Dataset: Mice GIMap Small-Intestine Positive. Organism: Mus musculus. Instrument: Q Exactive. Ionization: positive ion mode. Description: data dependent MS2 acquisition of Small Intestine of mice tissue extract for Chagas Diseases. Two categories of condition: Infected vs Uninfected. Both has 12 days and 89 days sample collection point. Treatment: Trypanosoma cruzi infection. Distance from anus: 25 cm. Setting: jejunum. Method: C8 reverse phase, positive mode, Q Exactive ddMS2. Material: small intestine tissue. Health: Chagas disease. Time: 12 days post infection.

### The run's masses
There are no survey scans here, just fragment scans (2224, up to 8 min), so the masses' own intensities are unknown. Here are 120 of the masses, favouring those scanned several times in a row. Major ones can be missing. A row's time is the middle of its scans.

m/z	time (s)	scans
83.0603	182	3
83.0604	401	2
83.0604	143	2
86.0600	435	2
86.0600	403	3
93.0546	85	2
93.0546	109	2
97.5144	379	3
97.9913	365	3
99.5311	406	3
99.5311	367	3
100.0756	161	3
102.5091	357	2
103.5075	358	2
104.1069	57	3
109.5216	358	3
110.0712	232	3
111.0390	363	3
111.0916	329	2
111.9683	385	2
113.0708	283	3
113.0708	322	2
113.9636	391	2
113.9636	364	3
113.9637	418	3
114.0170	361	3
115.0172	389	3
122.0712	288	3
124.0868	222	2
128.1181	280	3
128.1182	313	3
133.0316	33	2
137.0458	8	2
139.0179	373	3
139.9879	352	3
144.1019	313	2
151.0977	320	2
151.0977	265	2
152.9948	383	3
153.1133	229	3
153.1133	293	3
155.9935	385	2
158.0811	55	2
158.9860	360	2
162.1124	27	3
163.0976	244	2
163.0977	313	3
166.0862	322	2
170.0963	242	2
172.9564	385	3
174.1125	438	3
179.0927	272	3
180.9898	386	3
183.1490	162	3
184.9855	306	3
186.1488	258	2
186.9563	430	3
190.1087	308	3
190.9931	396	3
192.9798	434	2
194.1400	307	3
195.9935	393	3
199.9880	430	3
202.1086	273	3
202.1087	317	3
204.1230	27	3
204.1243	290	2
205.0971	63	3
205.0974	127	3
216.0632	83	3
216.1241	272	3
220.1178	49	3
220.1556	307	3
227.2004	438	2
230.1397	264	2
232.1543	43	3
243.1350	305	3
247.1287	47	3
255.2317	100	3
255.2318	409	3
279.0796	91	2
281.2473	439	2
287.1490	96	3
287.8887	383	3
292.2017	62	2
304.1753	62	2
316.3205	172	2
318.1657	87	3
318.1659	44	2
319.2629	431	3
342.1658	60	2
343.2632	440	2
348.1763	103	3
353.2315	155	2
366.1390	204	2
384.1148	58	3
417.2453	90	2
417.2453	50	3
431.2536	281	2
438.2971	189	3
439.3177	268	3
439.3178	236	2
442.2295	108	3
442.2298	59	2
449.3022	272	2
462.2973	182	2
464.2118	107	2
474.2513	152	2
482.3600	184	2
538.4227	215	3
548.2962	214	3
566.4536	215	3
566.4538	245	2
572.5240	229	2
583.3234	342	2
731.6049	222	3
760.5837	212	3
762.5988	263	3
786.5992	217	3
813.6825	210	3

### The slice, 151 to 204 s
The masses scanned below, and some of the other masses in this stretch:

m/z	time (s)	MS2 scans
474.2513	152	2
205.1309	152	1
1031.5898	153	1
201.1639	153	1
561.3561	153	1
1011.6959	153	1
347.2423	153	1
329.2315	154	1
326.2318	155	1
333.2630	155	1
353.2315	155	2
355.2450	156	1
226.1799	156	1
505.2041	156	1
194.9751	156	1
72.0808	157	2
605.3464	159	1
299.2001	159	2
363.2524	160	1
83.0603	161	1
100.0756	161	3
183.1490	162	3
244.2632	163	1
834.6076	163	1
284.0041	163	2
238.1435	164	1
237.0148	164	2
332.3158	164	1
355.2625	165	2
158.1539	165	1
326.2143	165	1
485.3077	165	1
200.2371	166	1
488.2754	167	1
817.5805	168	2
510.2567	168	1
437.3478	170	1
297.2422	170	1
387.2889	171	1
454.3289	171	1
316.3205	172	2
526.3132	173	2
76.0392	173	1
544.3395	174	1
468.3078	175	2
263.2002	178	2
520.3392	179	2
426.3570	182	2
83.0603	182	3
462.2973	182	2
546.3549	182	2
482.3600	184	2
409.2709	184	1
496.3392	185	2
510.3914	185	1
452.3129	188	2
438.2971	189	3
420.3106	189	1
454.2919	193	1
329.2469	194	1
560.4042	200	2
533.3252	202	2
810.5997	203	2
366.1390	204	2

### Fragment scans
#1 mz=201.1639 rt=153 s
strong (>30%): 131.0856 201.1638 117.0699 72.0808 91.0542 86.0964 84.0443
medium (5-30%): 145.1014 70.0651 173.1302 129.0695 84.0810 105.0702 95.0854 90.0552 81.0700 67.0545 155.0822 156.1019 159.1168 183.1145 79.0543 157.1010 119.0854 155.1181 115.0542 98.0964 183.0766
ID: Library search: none. No formula scored well. Precursor loses C3H6 to 159.1168, C4H8 to 145.1014. Small ions: 159.1168 C12H15+, 157.1010 C12H13+, 145.1014 C11H13+, 131.0856 C10H11+, 129.0695 C10H9+, 119.0854 C9H11+, 117.0699 C9H9+, 115.0542 C9H7+, 105.0702 C8H9+, 95.0854 C7H11+, 91.0542 C7H7+, 81.0700 C6H9+, 79.0543 C6H7+, 67.0545 C5H7+. Commonly read as 91.0542 (benzyl or tropylium), though other structures fit.

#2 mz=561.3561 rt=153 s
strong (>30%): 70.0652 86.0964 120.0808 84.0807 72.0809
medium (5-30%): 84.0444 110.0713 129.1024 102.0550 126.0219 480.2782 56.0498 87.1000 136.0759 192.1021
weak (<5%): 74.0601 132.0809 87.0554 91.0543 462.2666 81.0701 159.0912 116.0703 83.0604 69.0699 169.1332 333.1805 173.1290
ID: Likely formula C28H49NO7S ([M+NH4]+, ion C28H53N2O7S+). Class: Steroids and steroid derivatives. A better scan would help confirm this.
Candidates for C28H49NO7S [M+NH4]+, with the chance of each: CCOC1CCC2(C)C(C1)CC(O)C1C2CC(O)C2(C)C(C(C)CCC(=O)NCCS(=O)(=O)O)CCC12 (in silico) 5% | CCOC1CC2CC(O)CCC2(C)C2CC(O)C3(C)C(C(C)CCC(=O)NCCS(=O)(=O)O)CCC3C12 (in silico) 5% | not listed 90%
Fragment ions: 480.2782 C26H42NO5S+ | 462.2666 C26H40NO4S+ | 192.1021 C11H14NO2+ | 159.0912 C10H11N2+ | 136.0759 C8H10NO+ | 132.0809 C9H10N+ | 129.1024 C6H13N2O+ | 126.0219 C2H8NO3S+ | 120.0808 C8H10N+ | 102.0550 C4H8NO2+ | 91.0543 C7H7+ | 87.0554 C3H7N2O+ | 86.0964 C5H12N+ | 84.0807 C5H10N+ | 84.0444 C4H6NO+ | 81.0701 C6H9+ | 74.0601 C3H8NO+ | 72.0809 C4H10N+ | 70.0652 C4H8N+ | 56.0498 C3H6N+

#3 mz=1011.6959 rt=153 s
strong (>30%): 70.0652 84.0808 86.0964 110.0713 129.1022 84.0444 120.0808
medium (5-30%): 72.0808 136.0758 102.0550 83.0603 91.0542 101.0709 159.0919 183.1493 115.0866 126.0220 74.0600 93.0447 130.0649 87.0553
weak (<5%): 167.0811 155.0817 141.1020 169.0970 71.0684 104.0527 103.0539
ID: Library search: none. No formula scored well. Small ions: 159.0919 C10H11N2+, 136.0758 C8H10NO+, 130.0649 C9H8N+, 129.1022 C6H13N2O+, 120.0808 C8H10N+, 115.0866 C5H11N2O+, 110.0713 C5H8N3+, 102.0550 C4H8NO2+, 101.0709 C4H9N2O+, 93.0447 C5H5N2+, 91.0542 C7H7+, 87.0553 C3H7N2O+, 86.0964 C5H12N+, 84.0808 C5H10N+, 84.0444 C4H6NO+, 83.0603 C4H7N2+, 74.0600 C3H8NO+, 72.0808 C4H10N+, 70.0652 C4H8N+. Commonly read as 136.0758 (tyrosine immonium), 120.0808 (phenylalanine immonium), 110.0713 (histidine immonium), though other structures fit.

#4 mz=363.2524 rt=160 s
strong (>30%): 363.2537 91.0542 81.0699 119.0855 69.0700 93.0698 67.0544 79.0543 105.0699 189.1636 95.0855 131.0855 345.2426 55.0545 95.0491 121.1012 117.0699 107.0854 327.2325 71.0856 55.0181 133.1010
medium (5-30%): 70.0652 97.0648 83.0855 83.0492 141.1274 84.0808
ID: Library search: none. No formula scored well. Precursor loses H2O to 345.2426, 2 H2O to 327.2325. Small ions: 141.1274 C9H17O+, 133.1010 C10H13+, 131.0855 C10H11+, 121.1012 C9H13+, 119.0855 C9H11+, 117.0699 C9H9+, 107.0854 C8H11+, 105.0699 C8H9+, 97.0648 C6H9O+, 95.0855 C7H11+, 95.0491 C6H7O+, 93.0698 C7H9+, 91.0542 C7H7+, 84.0808 C5H10N+, 83.0855 C6H11+, 83.0492 C5H7O+, 81.0699 C6H9+, 79.0543 C6H7+, 71.0856 C5H11+, 70.0652 C4H8N+, 69.0700 C5H9+, 67.0544 C5H7+, 55.0545 C4H7+, 55.0181 C3H3O+. Commonly read as 91.0542 (benzyl or tropylium), 84.0808 (lysine or pipecolate immonium), 70.0652 (proline immonium), though other structures fit.

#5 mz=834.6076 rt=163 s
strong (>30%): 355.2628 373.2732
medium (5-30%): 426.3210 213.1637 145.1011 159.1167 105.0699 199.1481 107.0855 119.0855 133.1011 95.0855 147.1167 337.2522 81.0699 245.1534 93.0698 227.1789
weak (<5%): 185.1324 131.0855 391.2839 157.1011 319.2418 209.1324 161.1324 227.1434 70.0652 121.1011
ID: [2M+NH4]+ of C24H40O5; best candidate, uncertain: cholic acid, CC(CCC(=O)O)C1CCC2C3C(O)CC4CC(O)CCC4(C)C3CC(O)C12C. Class: Steroids and steroid derivatives. This ion alone may not settle the call.
Fragment ions: 426.3210 C24H44NO5+ | 391.2839 C24H39O4+ | 373.2732 C24H37O3+ | 355.2628 C24H35O2+ | 337.2522 C24H33O+ | 319.2418 C24H31+ | 245.1534 C16H21O2+ | 227.1789 C17H23+ | 213.1637 C16H21+ | 209.1324 C16H17+ | 199.1481 C15H19+ | 185.1324 C14H17+ | 159.1167 C12H15+ | 157.1011 C12H13+ | 147.1167 C11H15+ | 145.1011 C11H13+ | 133.1011 C10H13+ | 131.0855 C10H11+ | 119.0855 C9H11+ | 107.0855 C8H11+ | 105.0699 C8H9+ | 95.0855 C7H11+ | 93.0698 C7H9+ | 81.0699 C6H9+

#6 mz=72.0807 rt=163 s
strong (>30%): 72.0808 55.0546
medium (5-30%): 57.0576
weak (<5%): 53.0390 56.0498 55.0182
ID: Composition C4H10N+; not identified further.
Fragment ions: 72.0808 precursor | 56.0498 C3H6N+ (CH4 lost) | 55.0546 C4H7+ (NH3 lost)

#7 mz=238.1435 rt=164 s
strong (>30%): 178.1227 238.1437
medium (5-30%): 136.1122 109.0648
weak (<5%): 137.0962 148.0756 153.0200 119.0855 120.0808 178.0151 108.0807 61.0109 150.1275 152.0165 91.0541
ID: Likely formula C13H19NO3 ([M+H]+, ion C13H20NO3+).
Fragment ions: 238.1437 precursor | 178.1227 C11H16NO+ (C2H4O2 lost) | 148.0756 C9H10NO+ (C4H10O2 lost) | 137.0962 C9H13O+ (C4H7NO2 lost) | 136.1122 C9H14N+ (C4H6O3 lost) | 109.0648 C7H9O+ (C6H11NO2 lost)

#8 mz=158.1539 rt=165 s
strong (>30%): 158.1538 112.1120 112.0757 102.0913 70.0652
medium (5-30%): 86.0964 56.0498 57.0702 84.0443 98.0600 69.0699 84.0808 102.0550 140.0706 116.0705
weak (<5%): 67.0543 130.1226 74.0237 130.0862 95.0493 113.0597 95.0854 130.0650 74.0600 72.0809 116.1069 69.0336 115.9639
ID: Likely formula C9H19NO ([M+H]+, ion C9H20NO+).
Fragment ions: 158.1538 precursor | 130.1226 C7H16NO+ (C2H4 lost) | 112.1120 C7H14N+ (C2H6O lost) | 102.0913 C5H12NO+ (C4H8 lost) | 86.0964 C5H12N+ (C4H8O lost) | 84.0808 C5H10N+ (C4H10O lost) | 70.0652 C4H8N+ (C5H12O lost) | 69.0699 C5H9+ (C4H11NO lost) | 67.0543 C5H7+ | 57.0702 C4H9+ (C5H11NO lost) | 56.0498 C3H6N+ (C6H14O lost)

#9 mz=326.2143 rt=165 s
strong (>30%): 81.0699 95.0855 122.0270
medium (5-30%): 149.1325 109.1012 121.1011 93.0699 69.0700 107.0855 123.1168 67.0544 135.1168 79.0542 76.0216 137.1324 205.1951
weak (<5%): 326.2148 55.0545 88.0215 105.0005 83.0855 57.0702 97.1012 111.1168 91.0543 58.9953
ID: Likely S-farnesylcysteine, CC(C)=CCCC(C)=CCCC(C)=CCSCC(N)C(=O)O (C18H31NO2S, [M+H]+). Class: Prenol lipids.
Candidates for C18H31NO2S [M+H]+, with the chance of each: S-farnesylcysteine, CC(C)=CCCC(C)=CCCC(C)=CCSCC(N)C(=O)O 70% | CC(C)=CCCC(C)=CCCC(C)=CCNC(CS)C(=O)O 8% | not listed 22%
Fragment ions: 326.2148 precursor | 205.1951 C15H25+ from *CC=C(C)CCC=C(C)CCC=C(C)C | 149.1325 C11H17+ (C7H15NO2S lost) | 137.1324 C10H17+ from *CC=C(C)CCC=C(C)C | 135.1168 C10H15+ (C8H17NO2S lost) | 123.1168 C9H15+ from *C=C(C)CCC=C(C)C | 122.0270 C3H8NO2S+ | 121.1011 C9H13+ | 109.1012 C8H13+ | 107.0855 C8H11+ | 95.0855 C7H11+ | 93.0699 C7H9+ | 88.0215 C3H6NS+ | 81.0699 C6H9+ | 79.0542 C6H7+ | 76.0216 C2H6NS+ | 69.0700 C5H9+ from *CC=C(C)C | 67.0544 C5H7+ | 55.0545 C4H7+ from *C=C(C)C

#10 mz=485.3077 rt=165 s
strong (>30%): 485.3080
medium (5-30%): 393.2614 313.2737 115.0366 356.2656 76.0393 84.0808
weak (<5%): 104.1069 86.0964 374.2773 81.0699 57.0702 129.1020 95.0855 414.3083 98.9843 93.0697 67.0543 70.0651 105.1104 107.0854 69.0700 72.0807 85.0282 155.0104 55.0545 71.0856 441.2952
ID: Best ion formula, uncertain: C22H41N6O6+. This spectrum alone may not be enough to confirm it.
Fragment ions: 485.3080 precursor | 414.3083 C20H40N5O4+ (C2HNO2 lost) | 393.2614 C19H33N6O3+ (C3H8O3 lost) | 356.2656 C17H34N5O3+ (C5H7NO3 lost) | 129.1020 C6H13N2O+ | 107.0854 C8H11+ | 104.1069 C5H14NO+ | 95.0855 C7H11+ | 93.0697 C7H9+ | 86.0964 C5H12N+ | 85.0282 C4H5O2+ | 84.0808 C5H10N+ | 81.0699 C6H9+ | 76.0393 C2H6NO2+ | 72.0807 C4H10N+ | 71.0856 C5H11+ | 70.0651 C4H8N+ | 69.0700 C5H9+ | 67.0543 C5H7+ | 57.0702 C4H9+ | 55.0545 C4H7+

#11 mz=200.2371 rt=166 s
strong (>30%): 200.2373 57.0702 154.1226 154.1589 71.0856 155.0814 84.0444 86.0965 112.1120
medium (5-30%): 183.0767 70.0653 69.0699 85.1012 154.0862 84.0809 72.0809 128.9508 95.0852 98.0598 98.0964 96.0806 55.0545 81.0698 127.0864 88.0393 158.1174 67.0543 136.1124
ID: Composition C13H30N+; not identified further.

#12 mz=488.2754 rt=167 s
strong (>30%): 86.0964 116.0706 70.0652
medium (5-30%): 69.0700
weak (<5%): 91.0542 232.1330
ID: Best ion formula, uncertain: C26H38N3O6+.
Fragment ions: 116.0706 C5H10NO2+ | 91.0542 C7H7+ | 86.0964 C5H12N+ | 70.0652 C4H8N+ | 69.0700 C5H9+

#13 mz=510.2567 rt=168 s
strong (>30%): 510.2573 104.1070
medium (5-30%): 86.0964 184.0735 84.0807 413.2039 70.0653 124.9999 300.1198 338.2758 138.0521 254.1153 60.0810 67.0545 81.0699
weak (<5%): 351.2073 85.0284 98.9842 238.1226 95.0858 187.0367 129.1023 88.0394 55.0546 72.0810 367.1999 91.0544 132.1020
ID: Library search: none. Ranked ion formulas (unconfirmed): C21H41N3O9P+, score 0.14; C26H37N3NaO6+, score 0.09. Small ions: 132.1020 C6H14NO2+, 129.1023 C6H13N2O+, 104.1070 C5H14NO+, 95.0858 C7H11+, 91.0544 C7H7+, 88.0394 C3H6NO2+, 86.0964 C5H12N+, 85.0284 C4H5O2+, 84.0807 C5H10N+, 81.0699 C6H9+, 72.0810 C4H10N+, 70.0653 C4H8N+, 67.0545 C5H7+, 60.0810 C3H10N+, 55.0546 C4H7+. Commonly read as 104.1070 (choline), 84.0807 (lysine or pipecolate immonium), 70.0653 (proline immonium), though other structures fit.

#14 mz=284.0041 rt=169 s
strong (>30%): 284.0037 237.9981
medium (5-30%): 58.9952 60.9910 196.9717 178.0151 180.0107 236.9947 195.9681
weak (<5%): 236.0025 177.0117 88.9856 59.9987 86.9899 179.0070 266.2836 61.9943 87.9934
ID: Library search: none. Ranked ion formulas (unconfirmed): C11H10NO4S2+, score 0.36. Precursor loses CH2O2 to 237.9981.

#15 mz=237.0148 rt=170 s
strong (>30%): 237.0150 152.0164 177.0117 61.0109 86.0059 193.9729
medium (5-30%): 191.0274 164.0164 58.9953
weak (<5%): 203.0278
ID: [M+H]+ of C10H8N2OS2; best candidate, uncertain: 2-(4,5-dihydro-1,3-thiazol-2-yl)-1,3-benzothiazol-6-ol, Oc1ccc2nc(C3=NCCS3)sc2c1. Class: Benzothiazoles.
Candidates for C10H8N2OS2 [M+H]+, with the chance of each: 2-(4,5-dihydro-1,3-thiazol-2-yl)-1,3-benzothiazol-6-ol, Oc1ccc2nc(C3=NCCS3)sc2c1 55% | 2-(4,5-dihydro-1,3-thiazol-2-yl)-1,3-benzothiazol-4-ol, Oc1cccc2sc(C3=NCCS3)nc12 7% | not listed 38%
Fragment ions: 237.0150 precursor | 191.0274 C9H7N2OS+ (CH2S lost) | 177.0117 C8H5N2OS+ (C2H4S lost) | 164.0164 C8H6NOS+ (C2H3NS lost) | 152.0164 C7H6NOS+ (C3H3NS lost) | 86.0059 C3H4NS+ (C7H5NOS lost) | 61.0109 C2H5S+ (C8H4N2OS lost) | 58.9953 C2H3S+ (C8H6N2OS lost)

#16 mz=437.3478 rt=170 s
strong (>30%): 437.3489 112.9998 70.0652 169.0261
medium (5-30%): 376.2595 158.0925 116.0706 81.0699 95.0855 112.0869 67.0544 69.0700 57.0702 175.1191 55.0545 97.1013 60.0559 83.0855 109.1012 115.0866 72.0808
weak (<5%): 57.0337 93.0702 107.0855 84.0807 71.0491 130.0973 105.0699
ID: A weak lead: FA 18:2 amide of arginine, C24H44N4O3, [M+H]+.
Fragment ions: 437.3489 precursor | 175.1191 C6H15N4O2+ | 158.0925 C6H12N3O2+ | 130.0973 C5H12N3O+ | 116.0706 C5H10NO2+ | 115.0866 C5H11N2O+ | 112.0869 C5H10N3+ | 109.1012 C8H13+ | 107.0855 C8H11+ | 105.0699 C8H9+ | 97.1013 C7H13+ | 95.0855 C7H11+ | 93.0702 C7H9+ | 84.0807 C5H10N+ | 83.0855 C6H11+ | 81.0699 C6H9+ | 72.0808 C4H10N+ | 71.0491 C4H7O+ | 70.0652 C4H8N+ | 69.0700 C5H9+ | 67.0544 C5H7+ | 57.0702 C4H9+ | 57.0337 C3H5O+ | 55.0545 C4H7+

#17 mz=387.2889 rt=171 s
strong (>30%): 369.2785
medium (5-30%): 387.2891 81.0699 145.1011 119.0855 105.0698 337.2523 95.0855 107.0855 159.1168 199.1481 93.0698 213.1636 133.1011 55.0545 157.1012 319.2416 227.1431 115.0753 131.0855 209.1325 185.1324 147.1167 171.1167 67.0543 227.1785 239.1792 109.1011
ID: [M+H-2H2O]+ of C25H42O5; probably COC(=O)CCC(C)C1CCC2C3C(O)C(O)C4CC(O)CCC4(C)C3CCC12C or a near isomer. Class: Steroids and steroid derivatives.
Candidates, with the chance of each: COC(=O)CCC(C)C1CCC2C3C(O)C(O)C4CC(O)CCC4(C)C3CCC12C as [M+H-2H2O]+ 22% | COC(=O)CCC(C)C1CCC2C3C(O)CC4(O)CC(O)CCC4(C)C3CCC12C as [M+H-2H2O]+ 8% | COC(=O)CCC(C)C1CCC2C3CC(=O)C4CC(O)CCC4(C)C3CCC12C as [M+H-H2O]+ 4% | not listed 66%
Fragment ions: 387.2891 precursor | 369.2785 C25H37O2+ (H2O lost) | 337.2523 C24H33O+ | 319.2416 C24H31+ | 239.1792 C18H23+ (C7H16O3 lost) | 227.1785 C17H23+ (C8H16O3 lost) | 227.1431 C16H19O+ (C9H20O2 lost) | 213.1636 C16H21+ (C9H18O3 lost) | 209.1325 C16H17+ | 199.1481 C15H19+ (C10H20O3 lost) | 185.1324 C14H17+ | 171.1167 C13H15+ | 159.1168 C12H15+ | 157.1012 C12H13+ | 147.1167 C11H15+ | 145.1011 C11H13+ | 133.1011 C10H13+ | 131.0855 C10H11+ | 119.0855 C9H11+ | 115.0753 C6H11O2+ | 109.1011 C8H13+ | 107.0855 C8H11+ | 105.0698 C8H9+ | 95.0855 C7H11+ | 93.0698 C7H9+ | 81.0699 C6H9+ | 67.0543 C5H7+ | 55.0545 C4H7+

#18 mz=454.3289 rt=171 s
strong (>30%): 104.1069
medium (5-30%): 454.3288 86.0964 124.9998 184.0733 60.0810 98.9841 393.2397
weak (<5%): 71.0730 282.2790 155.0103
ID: Likely the lipid LPC O-14:0 (C22H48NO6P, [M+H]+).
Fragment ions: 454.3288 precursor | 184.0733 C5H15NO4P+ | 124.9998 C2H6O4P+ | 104.1069 C5H14NO+ | 98.9841 H4O4P+ | 86.0964 C5H12N+ | 60.0810 C3H10N+

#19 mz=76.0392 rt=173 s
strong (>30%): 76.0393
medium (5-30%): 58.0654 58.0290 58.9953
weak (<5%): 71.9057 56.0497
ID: Likely formula C2H5NO2 ([M+H]+, ion C2H6NO2+).

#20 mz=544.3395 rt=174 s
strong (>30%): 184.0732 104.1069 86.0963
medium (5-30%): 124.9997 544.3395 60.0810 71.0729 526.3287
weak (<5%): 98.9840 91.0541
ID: Best ion formula, uncertain: C26H52NNaO7P+. Class: Glycerophospholipids. This ion alone may not settle the call.
Fragment ions: 544.3395 precursor | 526.3287 C26H50NNaO6P+ (H2O lost) | 104.1069 C5H14NO+ | 86.0963 C5H12N+ | 60.0810 C3H10N+

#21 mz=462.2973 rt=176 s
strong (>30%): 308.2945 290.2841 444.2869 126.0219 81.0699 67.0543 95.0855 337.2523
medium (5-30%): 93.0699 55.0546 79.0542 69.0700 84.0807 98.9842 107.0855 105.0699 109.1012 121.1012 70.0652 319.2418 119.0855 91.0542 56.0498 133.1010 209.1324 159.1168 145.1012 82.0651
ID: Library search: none. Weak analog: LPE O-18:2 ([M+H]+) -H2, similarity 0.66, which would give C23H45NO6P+. Ranked ion formulas (unconfirmed): C23H45NO6P+, score 0.82; C25H40N3O5+, score 0.12. The first would be C23H44NO6P as [M+H]+. If C23H45NO6P+: assigned ions: 444.2869 C23H43NO5P+, 308.2945 C20H38NO+, 290.2841 C20H36N+, 209.1324 C16H17+, 159.1168 C12H15+, 145.1012 C11H13+, 133.1010 C10H13+, 121.1012 C9H13+, 119.0855 C9H11+, 109.1012 C8H13+, 107.0855 C8H11+, 105.0699 C8H9+, 98.9842 H4O4P+, 95.0855 C7H11+, 93.0699 C7H9+, 91.0542 C7H7+, 84.0807 C5H10N+, 82.0651 C5H8N+, 81.0699 C6H9+, 79.0542 C6H7+, 70.0652 C4H8N+, 69.0700 C5H9+, 67.0543 C5H7+, 56.0498 C3H6N+, 55.0546 C4H7+. Precursor loses H2O to 444.2869.

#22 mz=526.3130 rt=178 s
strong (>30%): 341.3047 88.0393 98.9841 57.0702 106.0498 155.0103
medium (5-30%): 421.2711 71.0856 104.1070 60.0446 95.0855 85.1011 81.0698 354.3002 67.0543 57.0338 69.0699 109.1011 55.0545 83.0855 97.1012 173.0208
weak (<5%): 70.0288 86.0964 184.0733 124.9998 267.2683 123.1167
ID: A weak lead: LPS 18:0, C24H48NO9P, [M+H]+.
Fragment ions: 421.2711 C21H42O6P+ (C3H7NO3 lost) | 354.3002 C21H40NO3+ (C3H9O6P lost) | 341.3047 C21H41O3+ (C3H8NO6P lost) | 173.0208 C3H10O6P+ | 155.0103 C3H8O5P+ | 109.1011 C8H13+ | 106.0498 C3H8NO3+ | 104.1070 C5H14NO+ | 98.9841 H4O4P+ | 97.1012 C7H13+ | 95.0855 C7H11+ | 88.0393 C3H6NO2+ | 85.1011 C6H13+ | 83.0855 C6H11+ | 81.0698 C6H9+ | 71.0856 C5H11+ | 70.0288 C3H4NO+ | 69.0699 C5H9+ | 67.0543 C5H7+ | 60.0446 C2H6NO+ | 57.0702 C4H9+ | 57.0338 C3H5O+ | 55.0545 C4H7+

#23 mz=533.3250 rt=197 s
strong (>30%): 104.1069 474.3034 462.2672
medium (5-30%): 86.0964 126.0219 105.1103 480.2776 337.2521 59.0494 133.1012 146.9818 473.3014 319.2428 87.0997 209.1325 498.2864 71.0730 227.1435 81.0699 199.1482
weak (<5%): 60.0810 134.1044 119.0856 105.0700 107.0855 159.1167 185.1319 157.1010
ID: [M+NH4]+ of C26H45NO7S; probably Taurocholic acid, CC(CCC(=O)NCCS(=O)(=O)O)C1CCC2C3C(O)CC4CC(O)CCC4(C)C3CC(O)C12C or a near isomer. Class: Steroids and steroid derivatives.
Candidates for C26H45NO7S [M+NH4]+, with the chance of each: Taurocholic acid, CC(CCC(=O)NCCS(=O)(=O)O)C1CCC2C3C(O)CC4CC(O)CCC4(C)C3CC(O)C12C 30% | CC(CCC(=O)NCCS(=O)(=O)O)C1CCC2C3(O)CCC4CC(O)CCC4(C)C3CC(O)C12C 20% | CC1CC(O)CC2CC(O)C3C(CC(O)C4(C)C(C(C)CCC(=O)NCCS(=O)(=O)O)CCC34)C12 5% | not listed 45%
Fragment ions: 498.2864 C26H44NO6S+ (H2O + NH3 lost) | 480.2776 C26H42NO5S+ (2 H2O + NH3 lost) | 462.2672 C26H40NO4S+ | 319.2428 C24H31+ | 227.1435 C16H19O+ | 199.1482 C15H19+ | 185.1319 C14H17+ | 159.1167 C12H15+ | 157.1010 C12H13+ | 133.1012 C10H13+ | 126.0219 C2H8NO3S+ | 119.0856 C9H11+ | 107.0855 C8H11+ | 105.0700 C8H9+ | 104.1069 C5H14NO+ | 86.0964 C5H12N+ | 81.0699 C6H9+ | 60.0810 C3H10N+ | 59.0494 C3H7O+

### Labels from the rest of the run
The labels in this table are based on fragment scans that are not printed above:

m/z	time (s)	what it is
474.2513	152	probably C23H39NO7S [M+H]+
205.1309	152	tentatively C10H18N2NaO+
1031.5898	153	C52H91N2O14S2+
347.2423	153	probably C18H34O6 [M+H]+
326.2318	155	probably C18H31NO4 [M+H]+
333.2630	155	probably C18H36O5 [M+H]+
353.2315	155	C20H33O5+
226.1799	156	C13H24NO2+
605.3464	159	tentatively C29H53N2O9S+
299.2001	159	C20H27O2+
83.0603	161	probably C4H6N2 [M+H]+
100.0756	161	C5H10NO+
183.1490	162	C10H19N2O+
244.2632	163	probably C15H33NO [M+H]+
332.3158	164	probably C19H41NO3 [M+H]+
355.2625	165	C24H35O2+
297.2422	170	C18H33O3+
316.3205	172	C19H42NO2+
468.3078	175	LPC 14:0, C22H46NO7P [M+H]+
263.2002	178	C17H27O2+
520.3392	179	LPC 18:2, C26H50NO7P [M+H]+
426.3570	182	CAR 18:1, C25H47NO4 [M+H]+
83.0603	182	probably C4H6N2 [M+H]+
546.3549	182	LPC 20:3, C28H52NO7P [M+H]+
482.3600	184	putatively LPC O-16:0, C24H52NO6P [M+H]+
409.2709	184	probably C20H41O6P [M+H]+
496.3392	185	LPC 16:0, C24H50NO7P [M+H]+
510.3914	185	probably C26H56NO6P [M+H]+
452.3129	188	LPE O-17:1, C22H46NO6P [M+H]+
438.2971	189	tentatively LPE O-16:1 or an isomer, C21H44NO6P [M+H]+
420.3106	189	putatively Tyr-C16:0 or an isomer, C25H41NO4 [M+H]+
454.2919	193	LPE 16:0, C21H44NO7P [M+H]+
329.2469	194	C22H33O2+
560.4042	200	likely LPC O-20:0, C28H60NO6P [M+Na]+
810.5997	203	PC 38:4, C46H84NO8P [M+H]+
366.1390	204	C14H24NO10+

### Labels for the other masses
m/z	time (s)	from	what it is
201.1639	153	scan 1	unlabelled
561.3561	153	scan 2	probably C28H49NO7S [M+NH4]+
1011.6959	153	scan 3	unlabelled
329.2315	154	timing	probably [M+H-H2O]+ of the molecule that gives 347.2423 (C18H34O6)
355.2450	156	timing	probably [M+Na]+ of the molecule that gives 333.2630 (C18H36O5)
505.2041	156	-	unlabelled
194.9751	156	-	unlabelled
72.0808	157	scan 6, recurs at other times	C4H10N+ (perhaps background, or a peak's tail)
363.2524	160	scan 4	unlabelled
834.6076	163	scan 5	tentatively cholic acid, C24H40O5 [2M+NH4]+
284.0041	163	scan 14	unlabelled
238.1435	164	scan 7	probably C13H19NO3 [M+H]+
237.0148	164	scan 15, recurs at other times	tentatively 2-(4,5-dihydro-1,3-thiazol-2-yl)-1,3-benzothiazol-6-ol, C10H8N2OS2 [M+H]+ (perhaps background, or a peak's tail)
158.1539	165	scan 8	probably C9H19NO [M+H]+
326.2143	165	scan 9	likely S-farnesylcysteine, C18H31NO2S [M+H]+
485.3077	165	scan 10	tentatively C22H41N6O6+
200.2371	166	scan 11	probably C13H30N+
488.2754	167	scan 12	tentatively C26H38N3O6+
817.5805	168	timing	probably [2M+H]+ of the molecule that gives 834.6076 (tentatively cholic acid)
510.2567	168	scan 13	unlabelled
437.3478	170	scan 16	tentatively FA 18:2 amide of arginine, C24H44N4O3 [M+H]+
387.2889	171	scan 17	likely COC(=O)CCC(C)C1CCC2C3C(O)C(O)C4CC(O)CCC4(C)C3CCC12C or an isomer, C25H42O5 [M+H-2H2O]+
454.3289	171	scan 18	likely LPC O-14:0, C22H48NO6P [M+H]+
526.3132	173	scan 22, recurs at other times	tentatively LPS 18:0, C24H48NO9P [M+H]+ (perhaps background, or a peak's tail)
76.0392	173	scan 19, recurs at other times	probably C2H5NO2 [M+H]+ (perhaps background, or a peak's tail)
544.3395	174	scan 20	tentatively C26H52NNaO7P+
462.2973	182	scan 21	unlabelled
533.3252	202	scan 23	likely Taurocholic acid or an isomer, C26H45NO7S [M+NH4]+

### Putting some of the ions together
- At 153 s, 2 masses probably come from one molecule, C18H34O6: 347.2423 [M+H]+ and 329.2315 [M+H-H2O]+.
- At 155 s, 2 masses probably come from one molecule, C18H36O5: 333.2630 [M+H]+ and 355.2450 [M+Na]+.
- At 163 s, 2 masses probably come from one molecule, tentatively cholic acid (C24H40O5): 834.6076 [2M+NH4]+ and 817.5805 [2M+H]+.